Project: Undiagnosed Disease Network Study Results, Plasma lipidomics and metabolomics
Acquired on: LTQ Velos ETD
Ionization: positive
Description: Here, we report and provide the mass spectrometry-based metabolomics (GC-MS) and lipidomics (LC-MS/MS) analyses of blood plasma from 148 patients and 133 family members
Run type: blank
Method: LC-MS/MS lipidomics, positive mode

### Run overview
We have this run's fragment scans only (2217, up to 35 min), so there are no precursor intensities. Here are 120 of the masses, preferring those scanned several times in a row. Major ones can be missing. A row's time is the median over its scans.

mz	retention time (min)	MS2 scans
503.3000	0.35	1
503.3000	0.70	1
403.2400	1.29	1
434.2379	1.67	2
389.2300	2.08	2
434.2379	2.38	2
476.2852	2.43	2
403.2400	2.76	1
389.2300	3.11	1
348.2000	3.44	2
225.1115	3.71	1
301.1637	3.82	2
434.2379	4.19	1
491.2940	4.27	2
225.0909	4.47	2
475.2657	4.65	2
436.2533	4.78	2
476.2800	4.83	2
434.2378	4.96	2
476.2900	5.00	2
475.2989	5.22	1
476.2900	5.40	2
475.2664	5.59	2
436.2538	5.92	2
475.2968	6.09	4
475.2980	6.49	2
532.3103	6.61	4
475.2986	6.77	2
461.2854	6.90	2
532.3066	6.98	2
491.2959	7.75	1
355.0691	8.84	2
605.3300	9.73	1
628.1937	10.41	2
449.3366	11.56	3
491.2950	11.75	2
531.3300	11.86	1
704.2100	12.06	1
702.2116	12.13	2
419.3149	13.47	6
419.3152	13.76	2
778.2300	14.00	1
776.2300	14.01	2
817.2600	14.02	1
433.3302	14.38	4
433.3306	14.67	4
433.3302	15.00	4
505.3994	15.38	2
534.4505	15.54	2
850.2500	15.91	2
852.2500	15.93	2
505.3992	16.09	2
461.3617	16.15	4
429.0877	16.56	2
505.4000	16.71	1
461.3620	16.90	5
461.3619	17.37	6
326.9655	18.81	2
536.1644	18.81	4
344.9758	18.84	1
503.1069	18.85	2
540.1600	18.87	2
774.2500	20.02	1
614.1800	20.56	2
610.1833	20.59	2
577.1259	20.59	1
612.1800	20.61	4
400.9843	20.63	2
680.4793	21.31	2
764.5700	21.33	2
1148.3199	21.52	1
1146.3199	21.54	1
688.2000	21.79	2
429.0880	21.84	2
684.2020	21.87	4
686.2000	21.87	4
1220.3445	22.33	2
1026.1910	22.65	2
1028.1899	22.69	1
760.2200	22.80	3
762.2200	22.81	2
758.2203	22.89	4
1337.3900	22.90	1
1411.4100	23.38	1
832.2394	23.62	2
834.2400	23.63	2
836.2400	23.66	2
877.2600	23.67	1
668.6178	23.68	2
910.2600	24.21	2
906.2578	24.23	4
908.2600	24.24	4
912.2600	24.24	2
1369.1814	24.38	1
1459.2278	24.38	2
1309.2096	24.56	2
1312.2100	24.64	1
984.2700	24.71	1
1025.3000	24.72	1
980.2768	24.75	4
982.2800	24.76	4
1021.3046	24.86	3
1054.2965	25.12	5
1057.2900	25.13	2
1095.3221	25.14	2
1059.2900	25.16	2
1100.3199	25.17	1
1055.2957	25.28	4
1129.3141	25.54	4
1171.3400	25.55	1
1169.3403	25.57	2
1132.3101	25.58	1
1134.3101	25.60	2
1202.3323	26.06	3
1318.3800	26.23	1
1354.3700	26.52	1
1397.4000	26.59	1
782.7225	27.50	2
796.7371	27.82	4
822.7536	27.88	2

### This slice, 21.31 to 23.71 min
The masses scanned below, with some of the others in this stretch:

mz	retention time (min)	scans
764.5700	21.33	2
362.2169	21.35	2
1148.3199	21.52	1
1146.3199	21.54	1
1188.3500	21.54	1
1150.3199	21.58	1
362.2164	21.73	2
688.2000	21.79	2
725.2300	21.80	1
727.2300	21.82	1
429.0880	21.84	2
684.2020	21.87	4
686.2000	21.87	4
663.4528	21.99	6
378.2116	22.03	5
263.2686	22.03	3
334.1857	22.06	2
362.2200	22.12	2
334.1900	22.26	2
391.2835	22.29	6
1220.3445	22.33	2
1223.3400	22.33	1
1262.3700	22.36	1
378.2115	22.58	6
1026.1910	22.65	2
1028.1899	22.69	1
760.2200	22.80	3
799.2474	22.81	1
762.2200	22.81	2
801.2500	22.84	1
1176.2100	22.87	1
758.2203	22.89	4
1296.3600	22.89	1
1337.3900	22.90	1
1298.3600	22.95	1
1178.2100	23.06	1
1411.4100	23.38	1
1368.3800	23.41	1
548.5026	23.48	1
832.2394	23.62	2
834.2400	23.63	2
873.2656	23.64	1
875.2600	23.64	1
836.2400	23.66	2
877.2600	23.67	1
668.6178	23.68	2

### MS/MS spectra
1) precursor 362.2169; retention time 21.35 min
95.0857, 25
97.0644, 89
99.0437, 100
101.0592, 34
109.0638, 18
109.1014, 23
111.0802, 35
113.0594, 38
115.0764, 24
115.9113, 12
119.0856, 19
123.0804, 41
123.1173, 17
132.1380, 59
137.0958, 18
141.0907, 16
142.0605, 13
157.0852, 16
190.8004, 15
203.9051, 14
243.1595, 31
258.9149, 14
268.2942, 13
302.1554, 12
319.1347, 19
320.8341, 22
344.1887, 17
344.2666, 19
Ion formula C17H32NO7+; adduct and structure open. Confidence 0.97.
Peak formulas, by exact mass:
m/z 95.0857 C7H11+
m/z 97.0644 C6H9O+
m/z 99.0437 C5H7O2+
m/z 101.0592 C5H9O2+
m/z 109.0638 C7H9O+
m/z 109.1014 C8H13+
m/z 111.0802 C7H11O+
m/z 113.0594 C6H9O2+
m/z 119.0856 C9H11+
m/z 123.0804 C8H11O+
m/z 123.1173 C9H15+
m/z 137.0958 C9H13O+
m/z 141.0907 C8H13O2+
m/z 157.0852 C8H13O3+
m/z 243.1595 C13H23O4+

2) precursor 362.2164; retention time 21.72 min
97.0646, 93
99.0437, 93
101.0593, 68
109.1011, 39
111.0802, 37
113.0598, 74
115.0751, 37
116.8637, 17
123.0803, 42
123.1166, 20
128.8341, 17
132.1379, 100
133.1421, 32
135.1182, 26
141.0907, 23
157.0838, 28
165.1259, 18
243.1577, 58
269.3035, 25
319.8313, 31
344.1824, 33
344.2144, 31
Ion formula C17H32NO7+; adduct and structure open. Confidence 0.97.
Peak formulas, by exact mass:
m/z 97.0646 C6H9O+
m/z 99.0437 C5H7O2+
m/z 101.0593 C5H9O2+
m/z 109.1011 C8H13+
m/z 111.0802 C7H11O+
m/z 113.0598 C6H9O2+
m/z 115.0751 C6H11O2+
m/z 123.0803 C8H11O+
m/z 123.1166 C9H15+
m/z 141.0907 C8H13O2+
m/z 344.1824 C17H28O7+•

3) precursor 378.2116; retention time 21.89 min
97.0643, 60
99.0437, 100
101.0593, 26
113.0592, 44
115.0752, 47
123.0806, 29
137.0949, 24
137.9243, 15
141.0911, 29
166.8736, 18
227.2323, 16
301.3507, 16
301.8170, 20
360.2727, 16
Best ion formula, uncertain: C17H32NO8+. A better scan would help confirm this. Confidence 0.70.
Peak formulas, by exact mass:
m/z 97.0643 C6H9O+
m/z 99.0437 C5H7O2+
m/z 101.0593 C5H9O2+
m/z 113.0592 C6H9O2+
m/z 115.0752 C6H11O2+
m/z 123.0806 C8H11O+
m/z 137.0949 C9H13O+
m/z 141.0911 C8H13O2+

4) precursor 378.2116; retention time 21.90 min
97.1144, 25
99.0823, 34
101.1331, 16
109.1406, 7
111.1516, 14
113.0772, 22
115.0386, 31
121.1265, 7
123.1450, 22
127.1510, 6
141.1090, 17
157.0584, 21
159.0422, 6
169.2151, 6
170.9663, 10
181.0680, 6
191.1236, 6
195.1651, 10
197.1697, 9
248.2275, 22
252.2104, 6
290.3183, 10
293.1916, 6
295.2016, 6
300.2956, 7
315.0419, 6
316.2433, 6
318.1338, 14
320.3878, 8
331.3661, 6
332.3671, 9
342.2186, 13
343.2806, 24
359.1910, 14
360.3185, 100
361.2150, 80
Best ion formula, uncertain: C17H32NO8+. A better scan would help confirm this.

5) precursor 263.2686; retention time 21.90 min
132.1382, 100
Best ion formula, uncertain: C14H35N2O2+. Confidence 0.74.
Peak formulas, by exact mass:
m/z 132.1382 C7H18NO+

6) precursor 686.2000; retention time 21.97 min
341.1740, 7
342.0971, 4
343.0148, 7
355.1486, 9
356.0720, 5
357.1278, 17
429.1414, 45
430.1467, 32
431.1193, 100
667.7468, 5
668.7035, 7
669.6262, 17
Reads as siloxane background ion. A better scan would help confirm this. Confidence 0.93.

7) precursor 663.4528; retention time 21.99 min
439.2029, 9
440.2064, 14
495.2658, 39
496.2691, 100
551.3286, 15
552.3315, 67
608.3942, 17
[M+H]+ of C42H63O4P, probably Tris(2,4-di-tert-butylphenyl)phosphate, CC(C)(C)c1ccc(OP(=O)(Oc2ccc(C(C)(C)C)cc2C(C)(C)C)Oc2ccc(C(C)(C)C)cc2C(C)(C)C)c(C(C)(C)C)c1.

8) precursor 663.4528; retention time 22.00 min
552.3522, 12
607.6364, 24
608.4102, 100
Ion formula C42H64O4P+; adduct and structure open. A better scan would help confirm this.

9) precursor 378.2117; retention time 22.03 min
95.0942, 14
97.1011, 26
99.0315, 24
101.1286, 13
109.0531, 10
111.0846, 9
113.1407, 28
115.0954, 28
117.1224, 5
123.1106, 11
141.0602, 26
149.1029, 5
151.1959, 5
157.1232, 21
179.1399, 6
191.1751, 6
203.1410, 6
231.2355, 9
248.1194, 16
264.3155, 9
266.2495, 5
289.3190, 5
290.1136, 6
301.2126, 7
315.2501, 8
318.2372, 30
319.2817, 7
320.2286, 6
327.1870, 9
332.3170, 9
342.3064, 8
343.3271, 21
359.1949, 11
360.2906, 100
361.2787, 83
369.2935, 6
Best ion formula, uncertain: C17H32NO8+. A better scan would help confirm this.

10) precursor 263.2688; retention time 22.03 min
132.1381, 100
Best ion formula, uncertain: C14H35N2O2+. Confidence 0.74.
Peak formulas, by exact mass:
m/z 132.1381 C7H18NO+

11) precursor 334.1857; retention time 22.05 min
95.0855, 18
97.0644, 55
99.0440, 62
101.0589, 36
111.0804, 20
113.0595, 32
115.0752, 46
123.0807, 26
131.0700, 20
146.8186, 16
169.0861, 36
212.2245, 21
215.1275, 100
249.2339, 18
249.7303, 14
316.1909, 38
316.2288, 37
Best ion formula, uncertain: C15H28NO7+. This spectrum alone may not be enough to confirm it. Confidence 0.82.
Peak formulas, by exact mass:
m/z 95.0855 C7H11+
m/z 97.0644 C6H9O+
m/z 99.0440 C5H7O2+
m/z 101.0589 C5H9O2+
m/z 111.0804 C7H11O+
m/z 113.0595 C6H9O2+
m/z 115.0752 C6H11O2+
m/z 123.0807 C8H11O+
m/z 131.0700 C6H11O3+
m/z 169.0861 C9H13O3+
m/z 215.1275 C11H19O4+

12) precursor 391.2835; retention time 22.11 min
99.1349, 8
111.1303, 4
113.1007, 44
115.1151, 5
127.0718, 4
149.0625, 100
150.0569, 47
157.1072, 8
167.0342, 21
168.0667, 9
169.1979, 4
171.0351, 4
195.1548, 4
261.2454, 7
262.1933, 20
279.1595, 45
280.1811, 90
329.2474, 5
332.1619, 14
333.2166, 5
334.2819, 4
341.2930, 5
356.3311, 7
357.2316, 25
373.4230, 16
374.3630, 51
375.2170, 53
Best ion formula, uncertain: C24H39O4+. Some main peaks are unassigned, so the spectrum may be mixed.

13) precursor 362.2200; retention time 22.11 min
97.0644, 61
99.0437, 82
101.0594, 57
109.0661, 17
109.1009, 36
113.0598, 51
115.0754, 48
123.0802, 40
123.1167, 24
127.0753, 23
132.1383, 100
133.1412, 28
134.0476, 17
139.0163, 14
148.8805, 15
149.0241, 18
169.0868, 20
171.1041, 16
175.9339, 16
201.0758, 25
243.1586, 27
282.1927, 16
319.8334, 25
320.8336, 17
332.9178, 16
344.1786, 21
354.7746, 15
Fragments with one fitting formula: 132.1383 C7H18NO+, 127.0753 C7H11O2+, 123.1167 C9H15+, 123.0802 C8H11O+, 115.0754 C6H11O2+, 113.0598 C6H9O2+, 109.1009 C8H13+, 101.0594 C5H9O2+, 99.0437 C5H7O2+, 97.0644 C6H9O+. No confident formula. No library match.

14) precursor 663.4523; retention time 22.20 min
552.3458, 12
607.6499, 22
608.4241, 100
Ion formula C42H64O4P+; adduct and structure open. A better scan would help confirm this.

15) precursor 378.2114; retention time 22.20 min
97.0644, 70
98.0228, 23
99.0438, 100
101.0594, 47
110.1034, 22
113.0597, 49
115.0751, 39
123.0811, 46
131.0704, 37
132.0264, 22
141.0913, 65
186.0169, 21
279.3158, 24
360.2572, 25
Best ion formula, uncertain: C17H32NO8+. A better scan would help confirm this. Confidence 0.70.
Peak formulas, by exact mass:
m/z 97.0644 C6H9O+
m/z 98.0228 C4H4NO2+
m/z 99.0438 C5H7O2+
m/z 101.0594 C5H9O2+
m/z 113.0597 C6H9O2+
m/z 115.0751 C6H11O2+
m/z 123.0811 C8H11O+
m/z 131.0704 C6H11O3+
m/z 141.0913 C8H13O2+

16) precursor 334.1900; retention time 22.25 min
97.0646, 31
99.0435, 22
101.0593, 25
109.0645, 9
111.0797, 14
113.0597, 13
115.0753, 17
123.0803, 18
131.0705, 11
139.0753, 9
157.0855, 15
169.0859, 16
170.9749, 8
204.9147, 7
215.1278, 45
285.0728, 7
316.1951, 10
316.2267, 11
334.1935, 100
Fragments with one fitting formula: 169.0859 C9H13O3+, 157.0855 C8H13O3+, 139.0753 C8H11O2+, 131.0705 C6H11O3+, 123.0803 C8H11O+, 115.0753 C6H11O2+, 113.0597 C6H9O2+, 109.0645 C7H9O+, 101.0593 C5H9O2+, 99.0435 C5H7O2+, 97.0646 C6H9O+. No confident formula. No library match.

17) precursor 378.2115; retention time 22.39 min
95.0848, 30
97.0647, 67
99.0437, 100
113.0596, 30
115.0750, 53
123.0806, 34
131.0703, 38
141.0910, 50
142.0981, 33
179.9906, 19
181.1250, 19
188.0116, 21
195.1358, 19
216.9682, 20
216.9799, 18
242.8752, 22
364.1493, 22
Best ion formula, uncertain: C17H32NO8+. This spectrum alone may not be enough to confirm it. Confidence 0.66.
Peak formulas, by exact mass:
m/z 95.0848 C7H11+
m/z 97.0647 C6H9O+
m/z 99.0437 C5H7O2+
m/z 113.0596 C6H9O2+
m/z 115.0750 C6H11O2+
m/z 123.0806 C8H11O+
m/z 131.0703 C6H11O3+
m/z 141.0910 C8H13O2+

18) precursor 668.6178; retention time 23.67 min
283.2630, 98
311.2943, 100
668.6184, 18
Best ion formula, uncertain: C41H82NO5+.
Peak formulas, by exact mass:
m/z 283.2630 C18H35O2+
m/z 311.2943 C20H39O2+
m/z 668.6184 C41H82NO5+ precursor

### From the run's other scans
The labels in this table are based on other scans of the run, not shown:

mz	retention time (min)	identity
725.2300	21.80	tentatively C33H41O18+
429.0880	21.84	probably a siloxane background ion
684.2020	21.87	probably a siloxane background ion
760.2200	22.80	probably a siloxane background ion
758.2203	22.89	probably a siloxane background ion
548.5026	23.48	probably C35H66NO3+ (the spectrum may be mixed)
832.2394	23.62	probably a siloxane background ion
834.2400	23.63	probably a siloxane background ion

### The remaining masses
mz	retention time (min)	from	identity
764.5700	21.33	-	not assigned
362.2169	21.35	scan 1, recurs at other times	C17H32NO7+ (perhaps background, or a peak's tail)
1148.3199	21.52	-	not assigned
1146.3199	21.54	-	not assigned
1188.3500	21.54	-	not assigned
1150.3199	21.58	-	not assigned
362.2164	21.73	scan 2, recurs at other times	C17H32NO7+ (perhaps background, or a peak's tail)
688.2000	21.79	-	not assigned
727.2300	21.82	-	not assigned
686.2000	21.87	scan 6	probably a siloxane background ion
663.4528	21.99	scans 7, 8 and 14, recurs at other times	likely Tris(2,4-di-tert-butylphenyl)phosphate, C42H63O4P [M+H]+, usually a lab contaminant (perhaps background, or a peak's tail)
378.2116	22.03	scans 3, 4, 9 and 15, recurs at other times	tentatively C17H32NO8+ (perhaps background, or a peak's tail)
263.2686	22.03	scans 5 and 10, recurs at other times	tentatively C14H35N2O2+ (perhaps background, or a peak's tail)
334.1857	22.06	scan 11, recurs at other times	tentatively C15H28NO7+ (perhaps background, or a peak's tail)
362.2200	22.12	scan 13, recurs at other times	not assigned (perhaps background, or a peak's tail)
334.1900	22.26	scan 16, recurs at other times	not assigned (perhaps background, or a peak's tail)
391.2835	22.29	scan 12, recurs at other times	tentatively C24H39O4+ (the spectrum may be mixed) (perhaps background, or a peak's tail)
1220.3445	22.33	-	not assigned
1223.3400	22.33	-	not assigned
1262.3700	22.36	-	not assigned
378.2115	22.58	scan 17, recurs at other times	tentatively C17H32NO8+ (perhaps background, or a peak's tail)
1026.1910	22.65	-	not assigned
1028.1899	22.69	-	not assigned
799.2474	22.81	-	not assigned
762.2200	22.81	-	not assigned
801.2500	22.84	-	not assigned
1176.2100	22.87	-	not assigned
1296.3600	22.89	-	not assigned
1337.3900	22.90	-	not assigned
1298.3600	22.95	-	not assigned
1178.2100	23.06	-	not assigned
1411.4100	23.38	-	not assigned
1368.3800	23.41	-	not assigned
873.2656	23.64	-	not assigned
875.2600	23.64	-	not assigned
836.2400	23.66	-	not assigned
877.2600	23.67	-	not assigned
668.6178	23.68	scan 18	tentatively C41H82NO5+